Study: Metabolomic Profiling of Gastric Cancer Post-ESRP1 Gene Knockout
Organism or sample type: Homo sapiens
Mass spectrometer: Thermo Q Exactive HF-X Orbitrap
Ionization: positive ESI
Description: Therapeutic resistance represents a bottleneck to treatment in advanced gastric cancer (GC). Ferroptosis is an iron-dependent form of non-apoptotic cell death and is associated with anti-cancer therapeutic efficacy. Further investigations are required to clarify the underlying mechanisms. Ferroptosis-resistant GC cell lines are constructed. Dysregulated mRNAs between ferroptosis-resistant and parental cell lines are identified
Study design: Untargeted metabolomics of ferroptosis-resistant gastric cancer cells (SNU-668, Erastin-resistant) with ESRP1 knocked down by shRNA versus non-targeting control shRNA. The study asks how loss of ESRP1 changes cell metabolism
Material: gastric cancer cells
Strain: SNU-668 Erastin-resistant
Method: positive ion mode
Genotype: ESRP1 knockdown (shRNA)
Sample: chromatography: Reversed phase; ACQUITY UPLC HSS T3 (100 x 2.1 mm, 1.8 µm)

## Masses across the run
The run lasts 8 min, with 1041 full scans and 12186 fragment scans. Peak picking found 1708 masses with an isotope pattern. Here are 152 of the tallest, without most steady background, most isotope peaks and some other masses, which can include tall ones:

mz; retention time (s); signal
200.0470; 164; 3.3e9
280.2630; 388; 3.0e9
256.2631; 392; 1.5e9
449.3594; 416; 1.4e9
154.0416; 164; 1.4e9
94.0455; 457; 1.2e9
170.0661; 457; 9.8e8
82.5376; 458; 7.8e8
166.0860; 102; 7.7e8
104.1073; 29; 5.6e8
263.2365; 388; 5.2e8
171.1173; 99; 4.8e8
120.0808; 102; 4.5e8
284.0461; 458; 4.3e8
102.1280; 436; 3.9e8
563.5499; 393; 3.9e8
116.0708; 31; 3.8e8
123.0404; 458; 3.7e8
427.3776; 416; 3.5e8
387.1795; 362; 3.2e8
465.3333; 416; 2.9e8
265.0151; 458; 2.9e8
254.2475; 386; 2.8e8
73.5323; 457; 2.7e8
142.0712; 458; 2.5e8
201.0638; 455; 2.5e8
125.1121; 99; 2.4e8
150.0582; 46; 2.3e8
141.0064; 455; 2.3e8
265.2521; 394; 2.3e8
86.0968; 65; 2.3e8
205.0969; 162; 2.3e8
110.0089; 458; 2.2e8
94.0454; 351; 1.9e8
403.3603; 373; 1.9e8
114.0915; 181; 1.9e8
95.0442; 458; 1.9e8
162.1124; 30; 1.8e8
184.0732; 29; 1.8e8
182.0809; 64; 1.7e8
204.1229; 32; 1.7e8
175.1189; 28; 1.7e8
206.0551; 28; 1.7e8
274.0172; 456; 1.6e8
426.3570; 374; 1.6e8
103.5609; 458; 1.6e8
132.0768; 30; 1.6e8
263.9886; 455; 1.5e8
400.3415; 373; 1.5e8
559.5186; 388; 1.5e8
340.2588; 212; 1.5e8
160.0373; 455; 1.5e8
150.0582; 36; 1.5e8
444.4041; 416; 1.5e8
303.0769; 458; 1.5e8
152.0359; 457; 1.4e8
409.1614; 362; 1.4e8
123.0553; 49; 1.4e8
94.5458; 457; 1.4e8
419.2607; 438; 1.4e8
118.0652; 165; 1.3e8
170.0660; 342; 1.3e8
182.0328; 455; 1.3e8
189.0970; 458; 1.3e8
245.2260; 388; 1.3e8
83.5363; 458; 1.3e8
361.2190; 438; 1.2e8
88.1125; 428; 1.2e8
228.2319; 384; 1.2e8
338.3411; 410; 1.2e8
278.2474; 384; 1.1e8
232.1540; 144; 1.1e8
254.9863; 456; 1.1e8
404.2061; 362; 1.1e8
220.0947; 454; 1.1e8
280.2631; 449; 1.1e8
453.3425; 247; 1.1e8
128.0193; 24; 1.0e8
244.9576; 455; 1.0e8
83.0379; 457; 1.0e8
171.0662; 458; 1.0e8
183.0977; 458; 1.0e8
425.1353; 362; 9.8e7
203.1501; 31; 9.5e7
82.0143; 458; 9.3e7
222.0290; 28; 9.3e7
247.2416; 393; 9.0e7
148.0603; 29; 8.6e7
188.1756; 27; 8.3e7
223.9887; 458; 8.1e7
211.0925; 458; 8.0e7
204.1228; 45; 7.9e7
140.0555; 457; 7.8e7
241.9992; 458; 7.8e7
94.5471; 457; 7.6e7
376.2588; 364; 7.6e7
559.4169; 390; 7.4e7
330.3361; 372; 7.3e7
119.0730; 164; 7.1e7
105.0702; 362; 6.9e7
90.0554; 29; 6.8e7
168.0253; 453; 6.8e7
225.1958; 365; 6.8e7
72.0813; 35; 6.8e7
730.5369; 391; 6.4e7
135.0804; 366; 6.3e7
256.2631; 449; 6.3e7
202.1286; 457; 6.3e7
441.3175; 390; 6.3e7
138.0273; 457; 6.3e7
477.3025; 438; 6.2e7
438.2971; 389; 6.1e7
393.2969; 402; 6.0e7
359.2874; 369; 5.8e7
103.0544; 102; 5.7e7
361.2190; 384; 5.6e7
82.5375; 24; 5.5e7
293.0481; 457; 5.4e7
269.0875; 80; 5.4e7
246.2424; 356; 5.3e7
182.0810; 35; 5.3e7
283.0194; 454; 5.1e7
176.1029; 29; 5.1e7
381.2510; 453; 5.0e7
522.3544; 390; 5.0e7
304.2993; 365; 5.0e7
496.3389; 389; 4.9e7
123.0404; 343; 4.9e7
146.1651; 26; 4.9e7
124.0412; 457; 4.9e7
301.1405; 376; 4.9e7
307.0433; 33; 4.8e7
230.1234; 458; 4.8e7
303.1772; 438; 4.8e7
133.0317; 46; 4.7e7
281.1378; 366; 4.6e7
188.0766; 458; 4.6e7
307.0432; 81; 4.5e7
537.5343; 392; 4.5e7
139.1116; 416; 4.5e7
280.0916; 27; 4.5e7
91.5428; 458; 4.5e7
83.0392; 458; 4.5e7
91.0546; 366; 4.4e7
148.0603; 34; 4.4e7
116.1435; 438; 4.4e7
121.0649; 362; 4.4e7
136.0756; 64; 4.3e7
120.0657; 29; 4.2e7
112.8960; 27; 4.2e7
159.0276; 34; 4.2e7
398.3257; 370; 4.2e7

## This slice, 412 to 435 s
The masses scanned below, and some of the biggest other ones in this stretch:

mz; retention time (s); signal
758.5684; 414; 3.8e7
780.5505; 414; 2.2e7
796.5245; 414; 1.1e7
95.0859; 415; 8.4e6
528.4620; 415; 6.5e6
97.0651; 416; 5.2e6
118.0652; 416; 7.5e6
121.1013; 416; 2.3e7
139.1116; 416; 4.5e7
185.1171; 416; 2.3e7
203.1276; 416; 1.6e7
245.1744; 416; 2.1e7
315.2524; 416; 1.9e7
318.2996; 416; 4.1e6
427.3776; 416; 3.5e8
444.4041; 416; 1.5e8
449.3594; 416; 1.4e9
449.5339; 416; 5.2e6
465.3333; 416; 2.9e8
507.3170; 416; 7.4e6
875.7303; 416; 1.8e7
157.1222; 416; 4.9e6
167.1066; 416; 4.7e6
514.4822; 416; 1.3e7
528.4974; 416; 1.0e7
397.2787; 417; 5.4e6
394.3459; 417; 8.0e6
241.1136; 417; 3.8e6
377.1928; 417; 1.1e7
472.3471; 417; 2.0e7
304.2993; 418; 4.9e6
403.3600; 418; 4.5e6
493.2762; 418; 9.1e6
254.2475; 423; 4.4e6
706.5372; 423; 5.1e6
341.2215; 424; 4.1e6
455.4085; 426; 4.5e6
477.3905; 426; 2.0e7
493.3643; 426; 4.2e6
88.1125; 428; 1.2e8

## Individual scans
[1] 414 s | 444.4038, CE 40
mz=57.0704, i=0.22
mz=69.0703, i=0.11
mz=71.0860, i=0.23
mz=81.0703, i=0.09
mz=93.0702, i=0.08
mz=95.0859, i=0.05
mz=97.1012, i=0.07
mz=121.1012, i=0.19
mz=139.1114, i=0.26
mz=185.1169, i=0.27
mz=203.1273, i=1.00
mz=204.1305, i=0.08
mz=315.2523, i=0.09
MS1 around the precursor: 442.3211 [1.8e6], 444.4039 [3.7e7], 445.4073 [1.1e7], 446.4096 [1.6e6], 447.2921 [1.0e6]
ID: Peaks explained: 203.1273 C10H19O4+, 185.1169 C10H17O3+, 139.1114 C9H15O+, 71.0860 C5H11+. Ion C26H54NO4+, likely [M+NH4]+ of C26H50O4; structure open. Confidence 0.92. Class: Fatty Acyls.
Possible structures for C26H50O4 [M+NH4]+ (probability): bis (2ethylhexyl) sebacate, CCCCC(CC)COC(=O)CCCCCCCCC(=O)OCC(CC)CCCC 0.22 | Dioctyl sebacate, CCCCCCCCOC(=O)CCCCCCCCC(=O)OCCCCCCCC 0.08 | not listed 0.70

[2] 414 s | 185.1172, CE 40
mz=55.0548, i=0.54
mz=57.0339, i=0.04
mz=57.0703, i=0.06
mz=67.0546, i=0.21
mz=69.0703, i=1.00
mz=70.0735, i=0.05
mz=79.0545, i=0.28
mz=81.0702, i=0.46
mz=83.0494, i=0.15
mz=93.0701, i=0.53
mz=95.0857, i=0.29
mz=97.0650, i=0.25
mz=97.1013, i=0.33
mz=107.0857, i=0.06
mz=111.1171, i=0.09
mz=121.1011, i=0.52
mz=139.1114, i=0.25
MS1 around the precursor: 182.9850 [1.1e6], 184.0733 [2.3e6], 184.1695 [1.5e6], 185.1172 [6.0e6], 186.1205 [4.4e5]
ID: Appears at about the same time as scan 1, which has this ion among its fragments, so it may be a piece formed before the scan. From this scan alone: Assigned ions: 121.1011 C9H13+, 93.0701 C7H9+, 69.0703 C5H9+, 55.0548 C4H7+. Composition C10H17O3+; not identified further. May be an in-source fragment. Confidence 1.00.

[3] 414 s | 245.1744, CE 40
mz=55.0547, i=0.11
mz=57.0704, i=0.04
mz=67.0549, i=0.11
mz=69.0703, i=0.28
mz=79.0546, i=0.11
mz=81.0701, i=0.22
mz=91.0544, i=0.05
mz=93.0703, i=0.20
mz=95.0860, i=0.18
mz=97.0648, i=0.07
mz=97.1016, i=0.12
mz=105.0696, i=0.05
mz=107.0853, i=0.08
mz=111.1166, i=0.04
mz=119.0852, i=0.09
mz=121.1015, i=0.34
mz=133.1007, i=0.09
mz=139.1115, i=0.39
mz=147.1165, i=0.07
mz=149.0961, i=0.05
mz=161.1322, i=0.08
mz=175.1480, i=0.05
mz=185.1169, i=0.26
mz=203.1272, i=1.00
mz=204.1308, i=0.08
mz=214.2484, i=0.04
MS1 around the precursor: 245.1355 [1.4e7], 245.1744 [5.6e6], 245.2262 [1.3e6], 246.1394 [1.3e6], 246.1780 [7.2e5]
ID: Peaks explained: 203.1272 C10H19O4+, 139.1115 C9H15O+, 121.1015 C9H13+. Ion C13H25O4+, likely [M+H]+ of C13H24O4; structure open. Confidence 0.92.

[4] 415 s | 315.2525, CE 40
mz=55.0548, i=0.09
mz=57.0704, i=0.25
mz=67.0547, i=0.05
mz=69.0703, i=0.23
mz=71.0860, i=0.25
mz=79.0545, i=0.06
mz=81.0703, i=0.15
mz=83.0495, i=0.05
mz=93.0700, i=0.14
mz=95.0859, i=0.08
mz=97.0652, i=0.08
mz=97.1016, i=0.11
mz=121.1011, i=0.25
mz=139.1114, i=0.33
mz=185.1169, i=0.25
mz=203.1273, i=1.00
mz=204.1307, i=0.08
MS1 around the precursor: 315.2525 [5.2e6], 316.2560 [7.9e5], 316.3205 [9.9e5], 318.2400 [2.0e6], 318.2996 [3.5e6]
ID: Fragment formulas: 203.1273 C10H19O4+, 185.1169 C10H17O3+, 139.1114 C9H15O+, 121.1011 C9H13+. Ion C18H35O4+, likely [M+H]+ of C18H34O4; structure open. Confidence 1.00. Class: Fatty Acyls.
Possible structures for C18H34O4 [M+H]+ (probability): 10-(2-ethylhexoxy)-10-oxodecanoic acid, CCCCC(CC)COC(=O)CCCCCCCCC(=O)O 0.13 | Dibutyl sebacate, CCCCOC(=O)CCCCCCCCC(=O)OCCCC 0.10 | 10-octoxy-10-oxodecanoic acid, CCCCCCCCOC(=O)CCCCCCCCC(=O)O 0.05 | not listed 0.72

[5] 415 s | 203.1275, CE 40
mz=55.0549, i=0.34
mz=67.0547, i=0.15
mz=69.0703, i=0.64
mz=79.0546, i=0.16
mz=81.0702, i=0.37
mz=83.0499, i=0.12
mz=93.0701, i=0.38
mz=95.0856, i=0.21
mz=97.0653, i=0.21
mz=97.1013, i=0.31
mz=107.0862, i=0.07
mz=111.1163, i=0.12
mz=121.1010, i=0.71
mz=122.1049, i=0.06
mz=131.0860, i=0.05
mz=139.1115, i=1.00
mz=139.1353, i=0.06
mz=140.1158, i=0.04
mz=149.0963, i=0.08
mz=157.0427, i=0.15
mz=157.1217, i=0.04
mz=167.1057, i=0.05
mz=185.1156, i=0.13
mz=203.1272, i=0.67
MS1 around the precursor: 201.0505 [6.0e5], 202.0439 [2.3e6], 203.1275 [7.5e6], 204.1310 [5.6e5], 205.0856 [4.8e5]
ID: Elutes with scan 1, whose fragments include this mass, so it may be a piece formed before the scan. From this scan alone: Assigned product ions: 139.1115 C9H15O+, 121.1010 C9H13+, 93.0701 C7H9+, 69.0703 C5H9+. [M+H]+, C10H18O4, O=C(O)CCCCCCCCC(=O)O, Sebacic acid [level 2] Shorthand FA 10:1;O2. No standard was run, so an isomer is possible. Belongs to Fatty Acyls.

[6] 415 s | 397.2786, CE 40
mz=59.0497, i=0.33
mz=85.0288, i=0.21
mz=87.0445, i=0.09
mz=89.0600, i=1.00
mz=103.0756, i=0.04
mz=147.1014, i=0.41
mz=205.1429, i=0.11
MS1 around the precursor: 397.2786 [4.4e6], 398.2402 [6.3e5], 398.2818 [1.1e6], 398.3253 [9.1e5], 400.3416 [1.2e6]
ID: Assigned ions: 205.1429 C10H21O4+, 147.1014 C7H15O3+, 89.0600 C4H9O2+, 59.0497 C3H7O+. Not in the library, but it fragments like PPG (7) (CC(O)COC(C)COC(C)COC(C)COC(C)COC(C)COC(C)CO) offset by -28.0313 = -C2H4. Ion C19H41O8+, neutral C19H40O8. The scaffold is a hypothesis.

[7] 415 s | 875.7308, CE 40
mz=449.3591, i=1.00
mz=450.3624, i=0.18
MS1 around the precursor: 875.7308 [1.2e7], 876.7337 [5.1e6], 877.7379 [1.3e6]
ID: Elutes with scan 1, and the two masses fit one molecule, C26H50O4, as [M+NH4]+ there and [2M+Na]+ here. The ion is then C52H100NaO8+.

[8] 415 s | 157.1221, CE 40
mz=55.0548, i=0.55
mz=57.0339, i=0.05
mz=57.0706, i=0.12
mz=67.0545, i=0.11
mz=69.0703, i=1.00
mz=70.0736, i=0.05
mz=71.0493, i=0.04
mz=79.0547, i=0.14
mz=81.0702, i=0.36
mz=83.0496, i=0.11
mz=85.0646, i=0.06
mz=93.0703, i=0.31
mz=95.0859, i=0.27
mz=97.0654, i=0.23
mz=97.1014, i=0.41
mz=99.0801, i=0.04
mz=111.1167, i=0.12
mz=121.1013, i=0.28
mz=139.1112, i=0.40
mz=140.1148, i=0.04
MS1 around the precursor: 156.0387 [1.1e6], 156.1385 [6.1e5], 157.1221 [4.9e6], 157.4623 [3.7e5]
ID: Mass differences fit H2O to 139.1112, 2 H2O to 121.1013, CH2O2 to 111.1167, C2H4O2 to 97.1014. Fragments: 139.1112 C9H15O+, 97.1014 C7H13+, 69.0703 C5H9+, 55.0548 C4H7+. [M+H]+ of C9H16O2; a weak lead is Delta-nonalactone, CCCCC1CCCC(=O)O1 or something close to it. Confidence 0.50. Class: Lactones.
Possible structures for C9H16O2 [M+H]+ (probability): Delta-nonalactone, CCCCC1CCCC(=O)O1 0.28 | -Nonanolactone, CCCCCC1CCC(=O)O1 0.14 | 3-Methyl-4-octanolide, CCCCC1OC(=O)CC1C 0.05 | 4-Hydroxynonenal, CCCCCC(O)C=CC=O 0.03 | not listed 0.50

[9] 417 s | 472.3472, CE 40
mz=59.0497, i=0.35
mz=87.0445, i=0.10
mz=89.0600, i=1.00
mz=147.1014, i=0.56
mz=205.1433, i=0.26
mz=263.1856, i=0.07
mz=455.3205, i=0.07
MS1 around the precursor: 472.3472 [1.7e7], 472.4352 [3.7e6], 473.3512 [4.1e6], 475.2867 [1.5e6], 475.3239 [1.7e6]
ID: Fragments: 205.1433 C10H21O4+, 147.1014 C7H15O3+, 89.0600 C4H9O2+, 59.0497 C3H7O+. Ion C22H50NO9+, likely [M+NH4]+ of C22H46O9; structure open. Confidence 0.99. Class: Organooxygen compounds.

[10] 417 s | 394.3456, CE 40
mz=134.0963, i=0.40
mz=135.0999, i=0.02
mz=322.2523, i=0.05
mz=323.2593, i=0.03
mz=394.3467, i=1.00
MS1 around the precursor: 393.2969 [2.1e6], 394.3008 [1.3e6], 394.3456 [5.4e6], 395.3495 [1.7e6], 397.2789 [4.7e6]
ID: Fragment formulas: 322.2523 C23H32N+, 134.0963 C9H12N+. [M+H]+ of C28H43N, probably DODPA, CC(C)(C)CC(C)(C)c1ccc(Nc2ccc(C(C)(C)CC(C)(C)C)cc2)cc1. Confidence 0.70. Class: Benzene and substituted derivatives.
Possible structures for C28H43N [M+H]+ (probability): DODPA, CC(C)(C)CC(C)(C)c1ccc(Nc2ccc(C(C)(C)CC(C)(C)C)cc2)cc1 0.70 | CCCCCC(C)(C)c1ccc(Nc2ccc(C(C)(C)CCCCC)cc2)cc1 0.12 | CCC(C)(C)C(C)(C)c1ccc(Nc2ccc(C(C)(C)C(C)(C)CC)cc2)cc1 0.04 | not listed 0.14

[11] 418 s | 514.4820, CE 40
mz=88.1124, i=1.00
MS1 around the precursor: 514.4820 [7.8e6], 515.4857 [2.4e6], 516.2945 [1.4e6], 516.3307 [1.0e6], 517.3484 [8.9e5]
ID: Tentative composition C31H64NO4+. A better scan would help confirm this. Confidence 0.80.

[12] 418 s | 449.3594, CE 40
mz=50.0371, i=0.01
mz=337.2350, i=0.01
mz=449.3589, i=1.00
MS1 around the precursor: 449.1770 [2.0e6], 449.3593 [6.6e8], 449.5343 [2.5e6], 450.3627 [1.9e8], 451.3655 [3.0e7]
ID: Elutes with scan 1, and together they fit one molecule, C26H50O4, as [M+NH4]+ there and [M+Na]+ here. The ion is then C26H50NaO4+.
Possible structures for C26H50O4 [M+Na]+ (probability): bis (2ethylhexyl) sebacate, CCCCC(CC)COC(=O)CCCCCCCCC(=O)OCC(CC)CCCC 0.16 | Dioctyl sebacate, CCCCCCCCOC(=O)CCCCCCCCC(=O)OCCCCCCCC 0.12 | bis(6-methylheptyl) decanedioate, CC(C)CCCCCOC(=O)CCCCCCCCC(=O)OCCCCCC(C)C 0.07 | not listed 0.65

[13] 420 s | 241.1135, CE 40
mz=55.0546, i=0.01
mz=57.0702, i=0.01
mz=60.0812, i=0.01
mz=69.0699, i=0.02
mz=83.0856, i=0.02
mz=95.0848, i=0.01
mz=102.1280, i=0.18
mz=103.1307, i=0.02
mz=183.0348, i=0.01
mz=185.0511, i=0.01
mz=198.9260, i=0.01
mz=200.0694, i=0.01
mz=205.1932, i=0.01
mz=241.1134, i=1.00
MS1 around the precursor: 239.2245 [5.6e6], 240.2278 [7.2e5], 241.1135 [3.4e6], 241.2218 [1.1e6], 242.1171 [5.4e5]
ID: Low-mass fragments fit 60.0812 C3H10N+.

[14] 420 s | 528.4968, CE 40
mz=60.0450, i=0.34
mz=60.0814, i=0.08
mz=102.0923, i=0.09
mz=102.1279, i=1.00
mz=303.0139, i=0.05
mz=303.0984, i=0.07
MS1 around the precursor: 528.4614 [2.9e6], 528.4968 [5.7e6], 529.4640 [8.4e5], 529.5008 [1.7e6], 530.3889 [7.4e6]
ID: Low-mass fragments fit 102.1279 C6H16N+, 60.0814 C3H10N+, 60.0450 C2H6NO+. Formula candidates: C32H66NO4+, score 0.67.

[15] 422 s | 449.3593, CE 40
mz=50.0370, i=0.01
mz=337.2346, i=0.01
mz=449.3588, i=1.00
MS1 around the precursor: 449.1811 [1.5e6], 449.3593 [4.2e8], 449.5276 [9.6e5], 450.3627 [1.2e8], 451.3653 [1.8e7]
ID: Elutes with scan 1, and the two masses fit one molecule, C26H50O4, as [M+NH4]+ there and [M+Na]+ here. That would make the ion C26H50NaO4+.
Possible structures for C26H50O4 [M+Na]+ (probability): bis (2ethylhexyl) sebacate, CCCCC(CC)COC(=O)CCCCCCCCC(=O)OCC(CC)CCCC 0.16 | Dioctyl sebacate, CCCCCCCCOC(=O)CCCCCCCCC(=O)OCCCCCCCC 0.12 | bis(6-methylheptyl) decanedioate, CC(C)CCCCCOC(=O)CCCCCCCCC(=O)OCCCCCC(C)C 0.07 | not listed 0.65

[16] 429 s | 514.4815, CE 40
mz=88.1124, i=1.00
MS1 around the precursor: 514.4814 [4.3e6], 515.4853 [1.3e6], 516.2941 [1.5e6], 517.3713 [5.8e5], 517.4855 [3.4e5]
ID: Tentative composition C31H64NO4+. A better scan would help confirm this. Confidence 0.80.

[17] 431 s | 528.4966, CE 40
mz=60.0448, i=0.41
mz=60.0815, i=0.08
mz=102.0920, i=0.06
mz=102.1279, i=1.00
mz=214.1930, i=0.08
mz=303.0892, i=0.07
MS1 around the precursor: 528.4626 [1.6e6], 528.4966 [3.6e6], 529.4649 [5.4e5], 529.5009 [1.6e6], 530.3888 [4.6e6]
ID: Low-mass fragments fit 102.1279 C6H16N+, 102.0920 C5H12NO+, 60.0448 C2H6NO+. Formula candidates: C32H66NO4+, score 0.54.

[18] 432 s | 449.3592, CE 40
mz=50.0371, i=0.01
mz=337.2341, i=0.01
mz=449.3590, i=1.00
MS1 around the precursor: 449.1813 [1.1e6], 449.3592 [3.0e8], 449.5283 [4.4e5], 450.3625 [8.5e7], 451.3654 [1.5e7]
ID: This mass peaks at the same time as that of scan 1, and together they fit one molecule, C26H50O4, as [M+NH4]+ there and [M+Na]+ here. That would make the ion C26H50NaO4+.

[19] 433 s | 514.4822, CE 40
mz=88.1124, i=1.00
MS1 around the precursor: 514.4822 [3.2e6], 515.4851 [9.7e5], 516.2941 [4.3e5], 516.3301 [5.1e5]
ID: Tentative composition C31H64NO4+. A better scan would help confirm this. Confidence 0.80.

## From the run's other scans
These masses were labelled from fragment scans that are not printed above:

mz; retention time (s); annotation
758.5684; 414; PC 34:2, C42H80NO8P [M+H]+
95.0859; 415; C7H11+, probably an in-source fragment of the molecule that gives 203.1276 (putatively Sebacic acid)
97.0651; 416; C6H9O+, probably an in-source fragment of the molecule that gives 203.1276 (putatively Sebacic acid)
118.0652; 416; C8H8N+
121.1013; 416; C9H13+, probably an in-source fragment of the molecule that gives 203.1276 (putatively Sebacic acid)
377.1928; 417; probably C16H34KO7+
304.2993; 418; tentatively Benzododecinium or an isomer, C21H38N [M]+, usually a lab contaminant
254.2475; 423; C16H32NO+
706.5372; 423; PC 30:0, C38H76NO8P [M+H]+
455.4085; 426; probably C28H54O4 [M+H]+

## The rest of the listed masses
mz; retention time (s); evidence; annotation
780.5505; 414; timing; probably [M+Na]+ of the molecule that gives 758.5684 (PC 34:2)
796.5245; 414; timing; probably [M+K]+ of the molecule that gives 758.5684 (PC 34:2)
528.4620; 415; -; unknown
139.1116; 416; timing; probably [M+H-H2O]+ of the molecule that gives 157.1222 (tentatively Delta-nonalactone or an isomer)
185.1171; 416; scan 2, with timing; probably [M+H-H2O]+ of the molecule that gives 203.1276 (putatively Sebacic acid)
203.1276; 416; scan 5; putatively Sebacic acid, C10H18O4 [M+H]+
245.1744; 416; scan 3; probably C13H24O4 [M+H]+
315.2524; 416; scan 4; probably C18H34O4 [M+H]+
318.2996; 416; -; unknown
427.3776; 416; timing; probably [M+H]+ of the molecule that gives 449.3594 (C26H50O4)
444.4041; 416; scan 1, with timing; probably [M+NH4]+ of the molecule that gives 449.3594 (C26H50O4)
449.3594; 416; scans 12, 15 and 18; probably C26H50O4 [M+Na]+
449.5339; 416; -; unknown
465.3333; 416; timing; probably [M+K]+ of the molecule that gives 449.3594 (C26H50O4)
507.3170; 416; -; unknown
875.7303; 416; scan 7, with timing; probably [2M+Na]+ of the molecule that gives 449.3594 (C26H50O4)
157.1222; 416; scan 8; tentatively Delta-nonalactone or an isomer, C9H16O2 [M+H]+
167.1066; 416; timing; probably [M+H-2H2O]+ of the molecule that gives 203.1276 (putatively Sebacic acid)
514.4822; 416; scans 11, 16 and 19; tentatively C31H64NO4+
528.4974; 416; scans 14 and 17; unknown
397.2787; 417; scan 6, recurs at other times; C19H41O8+ (perhaps background, or a peak's tail)
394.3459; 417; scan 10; likely DODPA, C28H43N [M+H]+, usually a lab contaminant
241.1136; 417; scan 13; unknown
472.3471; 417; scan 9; probably C22H46O9 [M+NH4]+
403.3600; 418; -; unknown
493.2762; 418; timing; probably [M+K]+ of the molecule that gives 472.3471 (C22H46O9)
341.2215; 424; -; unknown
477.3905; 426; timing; probably [M+Na]+ of the molecule that gives 455.4085 (C28H54O4)
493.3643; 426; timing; probably [M+K]+ of the molecule that gives 455.4085 (C28H54O4)
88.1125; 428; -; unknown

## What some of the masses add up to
- At 414 s, 3 masses probably come from one molecule, PC 34:2 (C42H80NO8P): 758.5684 [M+H]+, 780.5505 [M+Na]+ and 796.5245 [M+K]+.
- At 416 s, 6 masses probably come from one molecule, putatively Sebacic acid (C10H18O4): 203.1276 [M+H]+, 185.1171 [M+H-H2O]+, 167.1066 [M+H-2H2O]+, 95.0859 fragment, 97.0651 fragment and 121.1013 fragment.
- At 416 s, 5 masses probably come from one molecule, C26H50O4: 449.3594 [M+Na]+, 427.3776 [M+H]+, 444.4041 [M+NH4]+, 465.3333 [M+K]+ and 875.7303 [2M+Na]+.
- At 416 s, 2 masses probably come from one molecule, tentatively Delta-nonalactone or an isomer (C9H16O2): 157.1222 [M+H]+ and 139.1116 [M+H-H2O]+.
- At 417 s, 2 masses probably come from one molecule, C22H46O9: 472.3471 [M+NH4]+ and 493.2762 [M+K]+.
- At 426 s, 3 masses probably come from one molecule, C28H54O4: 455.4085 [M+H]+, 477.3905 [M+Na]+ and 493.3643 [M+K]+.